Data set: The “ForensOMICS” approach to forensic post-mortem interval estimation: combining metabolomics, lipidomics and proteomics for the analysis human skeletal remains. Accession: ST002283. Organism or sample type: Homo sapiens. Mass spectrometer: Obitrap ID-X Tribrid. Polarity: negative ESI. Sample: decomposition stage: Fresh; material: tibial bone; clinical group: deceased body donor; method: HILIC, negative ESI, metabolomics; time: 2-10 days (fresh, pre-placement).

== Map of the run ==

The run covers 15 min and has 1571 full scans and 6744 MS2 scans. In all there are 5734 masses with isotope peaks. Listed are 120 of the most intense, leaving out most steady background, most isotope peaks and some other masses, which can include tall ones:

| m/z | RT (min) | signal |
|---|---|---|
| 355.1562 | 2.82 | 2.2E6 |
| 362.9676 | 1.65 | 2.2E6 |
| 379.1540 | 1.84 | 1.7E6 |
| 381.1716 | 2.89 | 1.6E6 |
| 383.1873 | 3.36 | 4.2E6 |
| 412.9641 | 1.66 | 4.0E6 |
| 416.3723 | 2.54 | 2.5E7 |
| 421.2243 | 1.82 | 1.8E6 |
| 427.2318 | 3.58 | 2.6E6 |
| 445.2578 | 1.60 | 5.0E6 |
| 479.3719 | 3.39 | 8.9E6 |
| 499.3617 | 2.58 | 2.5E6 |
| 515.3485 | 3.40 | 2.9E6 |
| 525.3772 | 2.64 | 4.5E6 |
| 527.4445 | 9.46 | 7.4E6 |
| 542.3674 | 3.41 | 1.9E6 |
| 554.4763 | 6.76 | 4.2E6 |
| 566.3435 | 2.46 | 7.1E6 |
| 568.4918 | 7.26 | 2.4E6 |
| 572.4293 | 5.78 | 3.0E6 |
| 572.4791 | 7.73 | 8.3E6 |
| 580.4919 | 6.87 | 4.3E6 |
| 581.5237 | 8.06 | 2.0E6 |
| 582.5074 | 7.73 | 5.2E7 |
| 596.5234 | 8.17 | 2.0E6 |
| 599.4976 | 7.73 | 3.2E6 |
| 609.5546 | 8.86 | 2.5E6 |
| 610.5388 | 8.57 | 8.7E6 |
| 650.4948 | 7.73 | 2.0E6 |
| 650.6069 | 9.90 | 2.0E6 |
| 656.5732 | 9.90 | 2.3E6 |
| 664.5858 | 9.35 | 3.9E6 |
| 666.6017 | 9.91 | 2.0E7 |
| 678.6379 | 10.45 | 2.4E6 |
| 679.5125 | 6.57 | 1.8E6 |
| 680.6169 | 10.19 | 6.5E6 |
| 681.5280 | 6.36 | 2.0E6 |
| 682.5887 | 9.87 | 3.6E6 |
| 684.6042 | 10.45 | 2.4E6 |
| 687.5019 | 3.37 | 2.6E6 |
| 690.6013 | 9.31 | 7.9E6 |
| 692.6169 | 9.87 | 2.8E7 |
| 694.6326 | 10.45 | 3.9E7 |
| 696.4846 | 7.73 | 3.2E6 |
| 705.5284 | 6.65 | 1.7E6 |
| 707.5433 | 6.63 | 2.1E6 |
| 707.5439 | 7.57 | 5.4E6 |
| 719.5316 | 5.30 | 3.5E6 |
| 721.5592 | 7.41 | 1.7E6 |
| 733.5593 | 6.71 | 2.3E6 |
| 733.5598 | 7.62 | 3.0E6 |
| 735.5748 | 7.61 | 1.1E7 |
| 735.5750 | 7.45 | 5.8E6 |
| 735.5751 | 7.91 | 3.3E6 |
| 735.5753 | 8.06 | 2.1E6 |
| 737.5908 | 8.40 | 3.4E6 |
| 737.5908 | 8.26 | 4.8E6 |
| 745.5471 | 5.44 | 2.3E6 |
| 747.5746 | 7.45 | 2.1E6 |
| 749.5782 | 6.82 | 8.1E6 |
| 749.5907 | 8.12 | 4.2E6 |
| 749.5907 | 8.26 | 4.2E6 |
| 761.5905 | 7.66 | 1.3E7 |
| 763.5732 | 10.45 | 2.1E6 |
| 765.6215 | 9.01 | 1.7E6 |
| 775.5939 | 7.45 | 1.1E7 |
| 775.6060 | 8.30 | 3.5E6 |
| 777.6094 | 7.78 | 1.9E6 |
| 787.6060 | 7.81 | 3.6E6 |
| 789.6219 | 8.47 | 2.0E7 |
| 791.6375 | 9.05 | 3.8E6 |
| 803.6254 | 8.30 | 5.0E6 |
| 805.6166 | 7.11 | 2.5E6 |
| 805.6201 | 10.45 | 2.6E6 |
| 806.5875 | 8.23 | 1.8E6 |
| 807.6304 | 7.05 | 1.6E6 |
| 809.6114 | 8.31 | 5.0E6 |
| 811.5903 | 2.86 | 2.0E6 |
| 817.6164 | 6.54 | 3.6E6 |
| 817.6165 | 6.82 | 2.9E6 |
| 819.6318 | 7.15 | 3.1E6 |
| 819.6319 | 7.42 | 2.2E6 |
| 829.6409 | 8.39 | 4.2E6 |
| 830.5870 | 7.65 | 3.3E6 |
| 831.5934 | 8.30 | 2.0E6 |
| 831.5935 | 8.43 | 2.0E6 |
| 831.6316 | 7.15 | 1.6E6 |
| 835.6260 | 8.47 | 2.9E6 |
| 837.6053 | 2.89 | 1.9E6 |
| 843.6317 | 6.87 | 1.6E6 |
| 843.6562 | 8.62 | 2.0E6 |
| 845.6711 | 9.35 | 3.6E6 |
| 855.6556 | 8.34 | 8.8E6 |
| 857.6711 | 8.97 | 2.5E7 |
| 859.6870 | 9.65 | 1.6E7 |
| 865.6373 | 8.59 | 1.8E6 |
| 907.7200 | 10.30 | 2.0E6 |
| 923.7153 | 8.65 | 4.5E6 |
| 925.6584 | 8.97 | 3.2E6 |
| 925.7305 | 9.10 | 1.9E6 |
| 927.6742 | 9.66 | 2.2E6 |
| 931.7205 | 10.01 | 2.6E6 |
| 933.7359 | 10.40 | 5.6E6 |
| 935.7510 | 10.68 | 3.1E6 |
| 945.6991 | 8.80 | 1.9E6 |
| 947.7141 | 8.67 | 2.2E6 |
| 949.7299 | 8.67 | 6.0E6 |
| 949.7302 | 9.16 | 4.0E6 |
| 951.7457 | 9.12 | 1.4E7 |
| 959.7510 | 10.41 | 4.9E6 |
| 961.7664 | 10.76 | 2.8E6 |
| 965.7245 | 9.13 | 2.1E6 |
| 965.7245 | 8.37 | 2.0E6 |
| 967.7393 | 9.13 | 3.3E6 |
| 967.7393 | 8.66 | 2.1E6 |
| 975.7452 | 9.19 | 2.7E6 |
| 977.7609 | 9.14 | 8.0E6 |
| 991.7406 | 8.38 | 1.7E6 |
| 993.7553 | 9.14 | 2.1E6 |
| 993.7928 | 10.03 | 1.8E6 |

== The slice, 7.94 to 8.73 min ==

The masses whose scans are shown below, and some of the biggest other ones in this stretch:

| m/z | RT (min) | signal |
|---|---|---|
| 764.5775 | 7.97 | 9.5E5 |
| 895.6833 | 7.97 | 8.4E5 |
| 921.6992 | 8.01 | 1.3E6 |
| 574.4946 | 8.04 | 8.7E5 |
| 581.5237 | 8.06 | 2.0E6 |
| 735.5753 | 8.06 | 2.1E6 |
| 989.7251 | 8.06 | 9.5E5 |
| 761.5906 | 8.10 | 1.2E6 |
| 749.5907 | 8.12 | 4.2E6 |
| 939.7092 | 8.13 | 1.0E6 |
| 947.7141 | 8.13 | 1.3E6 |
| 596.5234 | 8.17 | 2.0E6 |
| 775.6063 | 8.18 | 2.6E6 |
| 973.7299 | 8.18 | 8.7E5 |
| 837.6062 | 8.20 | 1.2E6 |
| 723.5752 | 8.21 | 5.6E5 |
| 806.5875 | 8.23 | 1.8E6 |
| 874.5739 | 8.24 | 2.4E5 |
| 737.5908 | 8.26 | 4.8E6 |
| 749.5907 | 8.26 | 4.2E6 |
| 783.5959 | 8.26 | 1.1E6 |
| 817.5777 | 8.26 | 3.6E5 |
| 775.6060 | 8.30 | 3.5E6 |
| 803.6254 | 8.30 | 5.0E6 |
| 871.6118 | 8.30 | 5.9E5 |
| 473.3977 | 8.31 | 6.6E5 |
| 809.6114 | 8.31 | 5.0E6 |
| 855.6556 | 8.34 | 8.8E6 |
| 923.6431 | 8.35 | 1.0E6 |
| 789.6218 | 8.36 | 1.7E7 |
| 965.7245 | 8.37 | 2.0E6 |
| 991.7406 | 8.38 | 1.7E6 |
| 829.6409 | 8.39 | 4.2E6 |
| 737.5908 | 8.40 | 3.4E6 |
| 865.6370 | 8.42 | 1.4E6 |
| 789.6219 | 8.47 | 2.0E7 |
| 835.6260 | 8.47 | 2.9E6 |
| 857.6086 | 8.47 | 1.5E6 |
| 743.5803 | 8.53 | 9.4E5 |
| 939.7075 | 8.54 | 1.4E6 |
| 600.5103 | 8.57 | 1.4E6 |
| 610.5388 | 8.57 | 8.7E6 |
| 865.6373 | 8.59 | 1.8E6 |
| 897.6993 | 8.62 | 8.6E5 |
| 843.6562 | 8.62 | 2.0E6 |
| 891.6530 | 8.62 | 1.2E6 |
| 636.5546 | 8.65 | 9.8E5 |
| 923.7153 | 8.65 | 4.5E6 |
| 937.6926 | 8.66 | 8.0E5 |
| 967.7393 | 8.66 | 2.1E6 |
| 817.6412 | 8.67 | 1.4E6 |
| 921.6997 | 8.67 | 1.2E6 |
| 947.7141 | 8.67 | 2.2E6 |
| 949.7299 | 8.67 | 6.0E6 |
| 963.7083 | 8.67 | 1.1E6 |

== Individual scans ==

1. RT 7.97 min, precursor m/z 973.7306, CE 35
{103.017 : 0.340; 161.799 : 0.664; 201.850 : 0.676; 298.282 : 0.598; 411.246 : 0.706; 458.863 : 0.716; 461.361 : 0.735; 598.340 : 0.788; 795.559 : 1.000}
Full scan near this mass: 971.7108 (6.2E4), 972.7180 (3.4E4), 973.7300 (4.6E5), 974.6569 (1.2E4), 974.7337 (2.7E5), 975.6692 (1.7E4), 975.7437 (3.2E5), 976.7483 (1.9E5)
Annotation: Best ion formula, uncertain: C65H97O6-. Some main peaks are unassigned, so the spectrum may be mixed.

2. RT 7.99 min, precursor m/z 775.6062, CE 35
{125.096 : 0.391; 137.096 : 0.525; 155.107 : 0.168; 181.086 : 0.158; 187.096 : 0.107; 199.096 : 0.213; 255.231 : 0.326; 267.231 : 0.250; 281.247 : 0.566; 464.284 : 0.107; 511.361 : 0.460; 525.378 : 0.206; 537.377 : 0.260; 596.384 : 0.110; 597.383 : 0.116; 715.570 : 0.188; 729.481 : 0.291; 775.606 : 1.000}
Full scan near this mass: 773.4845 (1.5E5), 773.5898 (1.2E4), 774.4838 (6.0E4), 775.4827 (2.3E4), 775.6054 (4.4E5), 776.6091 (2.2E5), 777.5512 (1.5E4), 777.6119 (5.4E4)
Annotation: Best ion formula, uncertain: C47H83O8-.
Assigned peaks:
775.606 C47H83O8- precursor
537.377 C31H53O7-
525.378 C30H53O7-
511.361 C29H51O7-
281.247 C18H33O2-
267.231 C17H31O2-
255.231 C16H31O2-
199.096 C10H15O4-
187.096 C9H15O4-
181.086 C10H13O3-
155.107 C9H15O2-
137.096 C9H13O-
125.096 C8H13O-

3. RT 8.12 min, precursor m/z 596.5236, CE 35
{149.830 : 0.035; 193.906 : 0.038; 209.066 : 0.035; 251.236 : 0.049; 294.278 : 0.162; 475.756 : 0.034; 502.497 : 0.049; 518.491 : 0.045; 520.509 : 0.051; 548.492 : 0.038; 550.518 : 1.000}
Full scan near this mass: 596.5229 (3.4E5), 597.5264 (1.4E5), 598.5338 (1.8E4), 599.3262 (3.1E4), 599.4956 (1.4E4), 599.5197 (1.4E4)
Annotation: Tentative: Cer 35:1;O2 (C35H69NO3, [M+HCOO]-). Sum composition; the individual chains are not resolved.
Assigned peaks:
550.518 C35H68NO3- loss of CH2O2
520.509 C34H66NO2- loss of C2H4O3
502.497 C34H64NO- loss of C2H6O4
294.278 C19H36NO-
251.236 C17H31O-

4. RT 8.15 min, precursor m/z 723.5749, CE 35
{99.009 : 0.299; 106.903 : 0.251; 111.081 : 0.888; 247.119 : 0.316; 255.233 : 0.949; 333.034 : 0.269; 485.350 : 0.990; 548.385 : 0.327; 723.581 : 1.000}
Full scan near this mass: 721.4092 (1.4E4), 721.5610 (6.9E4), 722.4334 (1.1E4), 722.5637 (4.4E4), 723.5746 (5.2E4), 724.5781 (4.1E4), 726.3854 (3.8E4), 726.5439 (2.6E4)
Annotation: Likely formula C43H80O8 ([M-H]-, ion C43H79O8-).
Assigned peaks:
723.581 C43H79O8- precursor
485.350 C27H49O7-
255.233 C16H31O2-
247.119 C11H19O6-
111.081 C7H11O-
99.009 C4H3O3-

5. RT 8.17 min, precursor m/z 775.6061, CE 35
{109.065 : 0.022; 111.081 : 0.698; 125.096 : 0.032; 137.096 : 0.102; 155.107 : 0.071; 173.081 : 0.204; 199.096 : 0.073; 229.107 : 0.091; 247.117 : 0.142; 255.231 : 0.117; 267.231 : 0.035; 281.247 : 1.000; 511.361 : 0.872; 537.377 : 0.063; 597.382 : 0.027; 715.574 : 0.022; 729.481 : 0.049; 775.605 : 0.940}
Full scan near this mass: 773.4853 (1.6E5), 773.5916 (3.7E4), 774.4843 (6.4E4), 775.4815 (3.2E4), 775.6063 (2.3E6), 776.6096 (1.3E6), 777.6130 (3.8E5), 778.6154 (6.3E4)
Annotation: Best ion formula, uncertain: C47H83O8-.
Assigned peaks:
775.605 C47H83O8- precursor
537.377 C31H53O7-
511.361 C29H51O7-
281.247 C18H33O2-
255.231 C16H31O2-
247.117 C11H19O6-
229.107 C11H17O5-
199.096 C10H15O4-
173.081 C8H13O4-
155.107 C9H15O2-
137.096 C9H13O-
111.081 C7H11O-

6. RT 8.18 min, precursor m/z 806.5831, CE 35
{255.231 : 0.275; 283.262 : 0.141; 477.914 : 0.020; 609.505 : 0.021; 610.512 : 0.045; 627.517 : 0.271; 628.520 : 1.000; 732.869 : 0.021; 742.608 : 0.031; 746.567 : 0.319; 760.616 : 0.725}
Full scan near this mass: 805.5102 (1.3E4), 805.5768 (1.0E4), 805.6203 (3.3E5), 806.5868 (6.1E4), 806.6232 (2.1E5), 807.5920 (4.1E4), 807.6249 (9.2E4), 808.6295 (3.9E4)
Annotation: [M+HCOO]- of PC 34:0, C42H84NO8P.
Assigned peaks:
746.567 C41H81NO8P- loss of C2H4O2
627.517 C37H71O7-
283.262 C18H35O2-
255.231 C16H31O2-

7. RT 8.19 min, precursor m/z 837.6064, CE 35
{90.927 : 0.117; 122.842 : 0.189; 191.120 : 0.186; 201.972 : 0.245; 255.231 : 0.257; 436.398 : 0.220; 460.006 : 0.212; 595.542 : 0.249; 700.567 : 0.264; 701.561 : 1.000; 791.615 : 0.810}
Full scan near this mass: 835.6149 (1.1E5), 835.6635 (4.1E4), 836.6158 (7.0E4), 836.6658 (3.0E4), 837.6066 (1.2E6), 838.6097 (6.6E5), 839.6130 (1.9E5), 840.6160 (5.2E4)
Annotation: Best ion formula, uncertain: C45H87N2NaO8P-. This ion alone may not settle the call.
Assigned peaks:
255.231 C16H31O2-

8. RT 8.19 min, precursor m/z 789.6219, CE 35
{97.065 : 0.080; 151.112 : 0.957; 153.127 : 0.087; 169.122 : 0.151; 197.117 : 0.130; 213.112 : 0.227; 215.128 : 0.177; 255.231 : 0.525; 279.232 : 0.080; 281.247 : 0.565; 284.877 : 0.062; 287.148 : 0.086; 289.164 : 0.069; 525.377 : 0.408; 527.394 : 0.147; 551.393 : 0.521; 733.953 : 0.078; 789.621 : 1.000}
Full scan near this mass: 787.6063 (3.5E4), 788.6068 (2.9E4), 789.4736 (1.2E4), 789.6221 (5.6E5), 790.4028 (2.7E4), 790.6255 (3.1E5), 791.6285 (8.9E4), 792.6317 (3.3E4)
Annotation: Best ion formula, uncertain: C48H85O8-.
Assigned peaks:
789.621 C48H85O8- precursor
551.393 C32H55O7-
527.394 C30H55O7-
525.377 C30H53O7-
289.164 C14H25O6-
287.148 C14H23O6-
281.247 C18H33O2-
279.232 C18H31O2-
255.231 C16H31O2-
215.128 C11H19O4-
213.112 C11H17O4-
197.117 C11H17O3-
169.122 C10H17O2-
153.127 C10H17O-
151.112 C10H15O-
97.065 C6H9O-

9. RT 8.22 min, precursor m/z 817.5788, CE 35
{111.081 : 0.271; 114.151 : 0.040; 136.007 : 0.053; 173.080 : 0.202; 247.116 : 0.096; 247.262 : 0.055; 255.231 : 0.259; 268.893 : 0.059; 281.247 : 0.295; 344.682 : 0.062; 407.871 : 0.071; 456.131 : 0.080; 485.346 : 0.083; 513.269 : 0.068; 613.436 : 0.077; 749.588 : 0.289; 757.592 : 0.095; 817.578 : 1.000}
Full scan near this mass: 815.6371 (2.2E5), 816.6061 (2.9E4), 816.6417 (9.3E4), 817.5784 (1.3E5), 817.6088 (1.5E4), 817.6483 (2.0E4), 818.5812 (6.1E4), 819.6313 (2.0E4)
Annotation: Likely formula C45H82O8 ([M-H+HCOONa]-, ion C46H82NaO10-). This ion alone may not settle the call.
Assigned peaks:
817.578 C46H82NaO10- precursor
255.231 C16H31O2-
111.081 C7H11O-

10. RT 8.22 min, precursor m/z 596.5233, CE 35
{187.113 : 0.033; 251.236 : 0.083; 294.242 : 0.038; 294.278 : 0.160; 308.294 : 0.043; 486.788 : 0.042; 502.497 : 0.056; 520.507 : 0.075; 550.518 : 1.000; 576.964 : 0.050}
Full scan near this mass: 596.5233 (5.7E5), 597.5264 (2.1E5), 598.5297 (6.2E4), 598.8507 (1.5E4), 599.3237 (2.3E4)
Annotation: Composition C36H70NO5-; not identified further.
Assigned peaks:
550.518 C35H68NO3- loss of CH2O2
520.507 C34H66NO2- loss of C2H4O3
502.497 C34H64NO- loss of C2H6O4
308.294 C20H38NO-
294.278 C19H36NO-
251.236 C17H31O-

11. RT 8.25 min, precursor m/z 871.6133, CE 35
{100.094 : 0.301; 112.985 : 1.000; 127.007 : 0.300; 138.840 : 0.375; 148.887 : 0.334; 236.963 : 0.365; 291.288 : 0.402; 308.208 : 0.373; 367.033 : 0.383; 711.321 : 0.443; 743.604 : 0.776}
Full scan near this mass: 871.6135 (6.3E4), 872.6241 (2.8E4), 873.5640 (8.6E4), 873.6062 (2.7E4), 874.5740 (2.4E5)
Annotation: Composition C45H89N2NaO10P-; not identified further. This ion alone may not settle the call.
Assigned peaks:
112.985 C2H2NaO4-

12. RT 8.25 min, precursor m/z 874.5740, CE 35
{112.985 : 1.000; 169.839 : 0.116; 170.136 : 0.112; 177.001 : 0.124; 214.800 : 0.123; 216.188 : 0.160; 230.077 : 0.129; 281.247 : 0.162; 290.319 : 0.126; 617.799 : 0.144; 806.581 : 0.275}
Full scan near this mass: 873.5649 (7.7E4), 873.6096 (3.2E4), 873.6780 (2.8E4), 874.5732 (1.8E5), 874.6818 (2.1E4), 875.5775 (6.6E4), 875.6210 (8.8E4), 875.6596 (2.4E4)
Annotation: Appears at about the same time as scan 6, and the two masses fit one molecule, C42H84NO8P, as [M+HCOO]- there and [M+HCOO+HCOONa]- here. That would make the ion C44H86NNaO12P-.
Assigned peaks:
112.985 C2H2NaO4-

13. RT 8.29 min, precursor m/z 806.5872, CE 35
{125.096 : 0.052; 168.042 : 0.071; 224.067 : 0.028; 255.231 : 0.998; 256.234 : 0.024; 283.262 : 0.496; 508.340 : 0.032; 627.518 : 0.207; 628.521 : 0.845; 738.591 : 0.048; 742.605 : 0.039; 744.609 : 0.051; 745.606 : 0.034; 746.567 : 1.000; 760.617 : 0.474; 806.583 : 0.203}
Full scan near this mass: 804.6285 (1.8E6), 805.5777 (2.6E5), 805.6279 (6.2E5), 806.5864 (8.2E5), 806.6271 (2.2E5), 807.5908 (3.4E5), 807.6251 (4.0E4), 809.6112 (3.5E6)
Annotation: [M+HCOO]- of PC 16:0_18:0, C42H84NO8P (rule-based lipid annotation).
Assigned peaks:
806.583 C43H85NO10P- precursor
746.567 C41H81NO8P- loss of C2H4O2
627.518 C37H71O7-
283.262 C18H35O2-
255.231 C16H31O2-
168.042 C4H11NO4P-
125.096 C8H13O-

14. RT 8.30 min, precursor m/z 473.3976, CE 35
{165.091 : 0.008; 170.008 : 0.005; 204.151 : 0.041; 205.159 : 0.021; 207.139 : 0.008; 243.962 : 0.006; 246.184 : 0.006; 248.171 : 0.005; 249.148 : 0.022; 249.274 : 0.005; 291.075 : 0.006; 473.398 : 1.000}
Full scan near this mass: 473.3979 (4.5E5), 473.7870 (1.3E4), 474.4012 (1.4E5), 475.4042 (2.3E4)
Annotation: Likely formula C31H54O3 ([M-H]-, ion C31H53O3-).
Assigned peaks:
473.398 C31H53O3- precursor
249.148 C15H21O3-
207.139 C13H19O2-
205.159 C14H21O-
165.091 C10H13O2-
Structure candidates for C31H54O3 [M-H]-, most likely first:
hexadecyl 3,5-ditert-butyl-4-hydroxybenzoate, CCCCCCCCCCCCCCCCOC(=O)c1cc(C(C)(C)C)c(O)c(C(C)(C)C)c1 (0.46)
hexadecyl 3,5-dibutyl-4-hydroxybenzoate, CCCCCCCCCCCCCCCCOC(=O)c1cc(CCCC)c(O)c(CCCC)c1 (0.12)
hexadecyl 4-hydroxy-3,5-bis(2-methylpropyl)benzoate, CCCCCCCCCCCCCCCCOC(=O)c1cc(CC(C)C)c(O)c(CC(C)C)c1 (0.04)
other (0.38)

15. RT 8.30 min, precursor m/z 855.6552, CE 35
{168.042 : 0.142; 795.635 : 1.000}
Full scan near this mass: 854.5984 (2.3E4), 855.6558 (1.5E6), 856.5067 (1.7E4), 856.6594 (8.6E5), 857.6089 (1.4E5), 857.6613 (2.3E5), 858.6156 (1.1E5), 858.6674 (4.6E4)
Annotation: [M+HCOO]- of SM 42:3;O2, C47H91N2O6P.
Assigned peaks:
795.635 C46H88N2O6P- loss of C2H4O2
168.042 C4H11NO4P-

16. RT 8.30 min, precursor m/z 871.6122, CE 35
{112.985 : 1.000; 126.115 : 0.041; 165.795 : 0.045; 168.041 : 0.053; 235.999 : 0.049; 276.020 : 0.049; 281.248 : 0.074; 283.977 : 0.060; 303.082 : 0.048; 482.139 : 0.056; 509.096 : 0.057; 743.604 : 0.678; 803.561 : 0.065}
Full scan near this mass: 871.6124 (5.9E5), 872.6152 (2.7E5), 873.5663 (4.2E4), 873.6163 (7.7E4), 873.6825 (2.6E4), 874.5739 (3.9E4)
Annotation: Composition C45H89N2NaO10P-; not identified further. This ion alone may not settle the call.
Assigned peaks:
112.985 C2H2NaO4-

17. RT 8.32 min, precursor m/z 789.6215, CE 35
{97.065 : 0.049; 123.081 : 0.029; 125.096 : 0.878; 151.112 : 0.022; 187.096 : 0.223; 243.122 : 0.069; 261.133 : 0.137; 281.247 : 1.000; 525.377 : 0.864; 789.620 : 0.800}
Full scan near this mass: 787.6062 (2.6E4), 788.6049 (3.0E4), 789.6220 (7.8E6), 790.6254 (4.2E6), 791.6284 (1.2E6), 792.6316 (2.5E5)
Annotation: Best ion formula, uncertain: C48H85O8-.
Assigned peaks:
789.620 C48H85O8- precursor
525.377 C30H53O7-
281.247 C18H33O2-
261.133 C12H21O6-
243.122 C12H19O5-
187.096 C9H15O4-
125.096 C8H13O-
97.065 C6H9O-

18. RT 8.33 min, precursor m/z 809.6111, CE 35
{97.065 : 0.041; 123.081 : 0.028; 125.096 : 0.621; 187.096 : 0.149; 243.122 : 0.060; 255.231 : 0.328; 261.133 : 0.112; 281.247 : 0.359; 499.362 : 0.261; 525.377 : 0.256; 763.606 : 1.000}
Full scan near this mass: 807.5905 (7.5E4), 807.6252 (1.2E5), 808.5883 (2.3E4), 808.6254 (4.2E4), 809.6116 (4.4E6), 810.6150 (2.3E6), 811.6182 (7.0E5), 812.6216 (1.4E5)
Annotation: Composition C47H85O10-; not identified further. Class: Glycerolipids.
Assigned peaks:
763.606 C46H83O8- loss of CH2O2
525.377 C30H53O7-
499.362 C28H51O7-
281.247 C18H33O2-
261.133 C12H21O6-
255.231 C16H31O2-
243.122 C12H19O5-
187.096 C9H15O4-
125.096 C8H13O-
97.065 C6H9O-

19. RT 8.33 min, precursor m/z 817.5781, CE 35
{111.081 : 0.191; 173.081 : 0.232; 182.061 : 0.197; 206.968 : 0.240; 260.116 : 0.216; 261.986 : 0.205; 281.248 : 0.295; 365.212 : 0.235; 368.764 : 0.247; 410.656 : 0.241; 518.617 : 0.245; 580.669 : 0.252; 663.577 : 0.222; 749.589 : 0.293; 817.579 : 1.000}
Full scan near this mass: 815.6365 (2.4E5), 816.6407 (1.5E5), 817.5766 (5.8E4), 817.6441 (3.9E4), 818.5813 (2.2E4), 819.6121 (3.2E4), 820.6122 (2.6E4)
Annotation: Likely formula C45H82O8 ([M-H+HCOONa]-, ion C46H82NaO10-). This ion alone may not settle the call.
Assigned peaks:
817.579 C46H82NaO10- precursor
663.577 C38H79O8-
173.081 C8H13O4-
111.081 C7H11O-

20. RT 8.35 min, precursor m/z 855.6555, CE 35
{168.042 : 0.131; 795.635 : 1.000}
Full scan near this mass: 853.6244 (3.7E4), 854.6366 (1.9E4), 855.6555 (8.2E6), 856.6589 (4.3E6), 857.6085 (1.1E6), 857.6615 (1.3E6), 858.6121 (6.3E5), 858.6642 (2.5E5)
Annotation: Likely formula C47H91N2O6P ([M+HCOO]-, ion C48H92N2O8P-).
Assigned peaks:
795.635 C46H88N2O6P- loss of C2H4O2
168.042 C4H11NO4P-

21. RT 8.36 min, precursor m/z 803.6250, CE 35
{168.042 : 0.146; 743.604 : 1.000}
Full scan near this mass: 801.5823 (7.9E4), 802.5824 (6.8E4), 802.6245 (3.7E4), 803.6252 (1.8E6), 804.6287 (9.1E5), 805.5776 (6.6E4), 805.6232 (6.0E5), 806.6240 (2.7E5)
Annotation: [M+HCOO]- of SM 38:1;O2, C43H87N2O6P.
Assigned peaks:
743.604 C42H84N2O6P- loss of C2H4O2
168.042 C4H11NO4P-

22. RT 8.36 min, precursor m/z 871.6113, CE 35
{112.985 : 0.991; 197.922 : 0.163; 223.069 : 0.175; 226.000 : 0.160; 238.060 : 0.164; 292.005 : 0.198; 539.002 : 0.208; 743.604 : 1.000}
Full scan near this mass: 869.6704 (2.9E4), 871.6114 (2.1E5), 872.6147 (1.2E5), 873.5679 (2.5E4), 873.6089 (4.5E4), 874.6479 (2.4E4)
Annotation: Elutes with scan 21, and together they fit one molecule, C43H87N2O6P, as [M+HCOO]- there and [M+HCOO+HCOONa]- here. So this ion is probably C45H89N2NaO10P-.
Assigned peaks:
238.060 C9H14NNaO3P-
112.985 C2H2NaO4-

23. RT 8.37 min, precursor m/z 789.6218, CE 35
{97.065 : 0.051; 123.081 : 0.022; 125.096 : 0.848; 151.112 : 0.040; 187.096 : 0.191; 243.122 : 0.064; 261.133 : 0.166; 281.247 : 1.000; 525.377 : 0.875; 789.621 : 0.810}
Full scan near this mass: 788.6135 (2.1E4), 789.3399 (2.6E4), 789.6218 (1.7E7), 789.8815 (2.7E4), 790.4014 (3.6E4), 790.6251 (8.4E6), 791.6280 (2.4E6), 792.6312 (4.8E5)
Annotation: Best ion formula, uncertain: C48H85O8-.
Assigned peaks:
789.621 C48H85O8- precursor
525.377 C30H53O7-
281.247 C18H33O2-
261.133 C12H21O6-
243.122 C12H19O5-
187.096 C9H15O4-
125.096 C8H13O-
97.065 C6H9O-

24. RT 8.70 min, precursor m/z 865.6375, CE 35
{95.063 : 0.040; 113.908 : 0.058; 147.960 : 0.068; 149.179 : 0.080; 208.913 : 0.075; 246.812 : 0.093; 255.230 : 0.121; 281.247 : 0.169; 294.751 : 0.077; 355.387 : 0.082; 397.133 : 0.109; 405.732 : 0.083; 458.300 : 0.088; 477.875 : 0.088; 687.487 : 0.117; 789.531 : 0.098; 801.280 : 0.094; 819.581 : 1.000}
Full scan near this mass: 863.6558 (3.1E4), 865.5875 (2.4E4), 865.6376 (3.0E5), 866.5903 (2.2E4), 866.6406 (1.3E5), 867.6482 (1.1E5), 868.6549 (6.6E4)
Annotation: Composition C47H91N2NaO8P-; not identified further. This ion alone may not settle the call.
Assigned peaks:
819.581 C46H85NaO8P- loss of CH6N2
255.230 C16H31O2-

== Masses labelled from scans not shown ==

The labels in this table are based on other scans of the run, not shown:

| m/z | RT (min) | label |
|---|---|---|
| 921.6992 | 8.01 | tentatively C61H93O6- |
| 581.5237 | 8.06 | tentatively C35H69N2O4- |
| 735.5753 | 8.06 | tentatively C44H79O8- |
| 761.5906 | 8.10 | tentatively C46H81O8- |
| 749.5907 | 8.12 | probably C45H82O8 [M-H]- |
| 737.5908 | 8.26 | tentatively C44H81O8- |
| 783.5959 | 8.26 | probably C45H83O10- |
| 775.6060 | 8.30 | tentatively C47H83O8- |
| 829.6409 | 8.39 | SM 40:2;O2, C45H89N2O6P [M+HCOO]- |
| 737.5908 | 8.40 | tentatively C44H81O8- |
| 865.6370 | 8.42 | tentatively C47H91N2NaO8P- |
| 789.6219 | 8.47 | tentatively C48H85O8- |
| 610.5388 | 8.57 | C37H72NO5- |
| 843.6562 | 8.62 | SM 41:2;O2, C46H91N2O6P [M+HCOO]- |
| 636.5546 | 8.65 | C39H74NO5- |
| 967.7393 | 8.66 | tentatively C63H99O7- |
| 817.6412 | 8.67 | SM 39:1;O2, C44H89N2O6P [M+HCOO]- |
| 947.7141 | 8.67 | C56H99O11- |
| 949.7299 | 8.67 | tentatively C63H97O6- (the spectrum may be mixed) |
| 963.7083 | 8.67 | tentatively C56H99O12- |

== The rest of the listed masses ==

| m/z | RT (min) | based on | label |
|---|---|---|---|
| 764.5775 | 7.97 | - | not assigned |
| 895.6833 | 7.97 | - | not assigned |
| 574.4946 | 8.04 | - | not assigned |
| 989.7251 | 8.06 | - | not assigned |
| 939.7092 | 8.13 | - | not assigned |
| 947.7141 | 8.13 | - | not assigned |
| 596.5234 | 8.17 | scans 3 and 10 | tentatively Cer 35:1;O2 or an isomer, C35H69NO3 [M+HCOO]- |
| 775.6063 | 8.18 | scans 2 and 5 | tentatively C47H83O8- |
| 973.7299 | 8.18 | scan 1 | tentatively C65H97O6- (the spectrum may be mixed) |
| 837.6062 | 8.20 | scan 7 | tentatively C45H87N2NaO8P- |
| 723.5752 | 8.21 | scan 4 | probably C43H80O8 [M-H]- |
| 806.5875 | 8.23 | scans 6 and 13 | PC 34:0, C42H84NO8P [M+HCOO]- |
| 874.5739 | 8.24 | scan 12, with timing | probably [M+HCOO+HCOONa]- of the molecule that gives 806.5875 (PC 34:0) |
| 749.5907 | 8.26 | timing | probably [M-H]- of the molecule that gives 817.5777 (C45H82O8) |
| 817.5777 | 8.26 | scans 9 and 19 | probably C45H82O8 [M-H+HCOONa]- |
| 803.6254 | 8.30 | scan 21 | SM 38:1;O2, C43H87N2O6P [M+HCOO]- |
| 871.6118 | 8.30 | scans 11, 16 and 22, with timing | probably [M+HCOO+HCOONa]- of the molecule that gives 803.6254 (SM 38:1;O2) |
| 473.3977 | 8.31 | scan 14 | probably C31H54O3 [M-H]- |
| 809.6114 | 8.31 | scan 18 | C47H85O10- |
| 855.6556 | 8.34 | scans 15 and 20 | SM 42:3;O2, C47H91N2O6P [M+HCOO]- |
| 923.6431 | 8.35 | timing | probably [M+HCOO+HCOONa]- of the molecule that gives 855.6556 (SM 42:3;O2) |
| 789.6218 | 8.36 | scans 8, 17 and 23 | tentatively C48H85O8- |
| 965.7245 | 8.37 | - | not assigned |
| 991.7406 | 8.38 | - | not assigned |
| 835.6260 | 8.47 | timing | probably [M+HCOO]- of the molecule that gives 789.6219 (tentatively C48H86O8) |
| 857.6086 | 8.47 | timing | probably [M-H+HCOONa]- of the molecule that gives 789.6219 (tentatively C48H86O8) |
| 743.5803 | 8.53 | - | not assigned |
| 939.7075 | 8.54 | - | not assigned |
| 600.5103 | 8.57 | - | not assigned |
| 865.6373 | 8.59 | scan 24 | probably C47H91N2NaO8P- |
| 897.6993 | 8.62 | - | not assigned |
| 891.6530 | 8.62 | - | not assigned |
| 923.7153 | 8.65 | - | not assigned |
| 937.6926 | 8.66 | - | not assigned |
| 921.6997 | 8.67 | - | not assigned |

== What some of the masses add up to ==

- At 8.23 min, 2 masses probably come from one molecule, PC 34:0 (C42H84NO8P): 806.5875 [M+HCOO]- and 874.5739 [M+HCOO+HCOONa]-.
- At 8.26 min, 2 masses probably come from one molecule, C45H82O8: 817.5777 [M-H+HCOONa]- and 749.5907 [M-H]-.
- At 8.30 min, 2 masses probably come from one molecule, SM 38:1;O2 (C43H87N2O6P): 803.6254 [M+HCOO]- and 871.6118 [M+HCOO+HCOONa]-.
- At 8.34 min, 2 masses probably come from one molecule, SM 42:3;O2 (C47H91N2O6P): 855.6556 [M+HCOO]- and 923.6431 [M+HCOO+HCOONa]-.
- At 8.47 min, 3 masses probably come from one molecule, C48H86O8: 789.6219 [M-H]-, 835.6260 [M+HCOO]- and 857.6086 [M-H+HCOONa]-.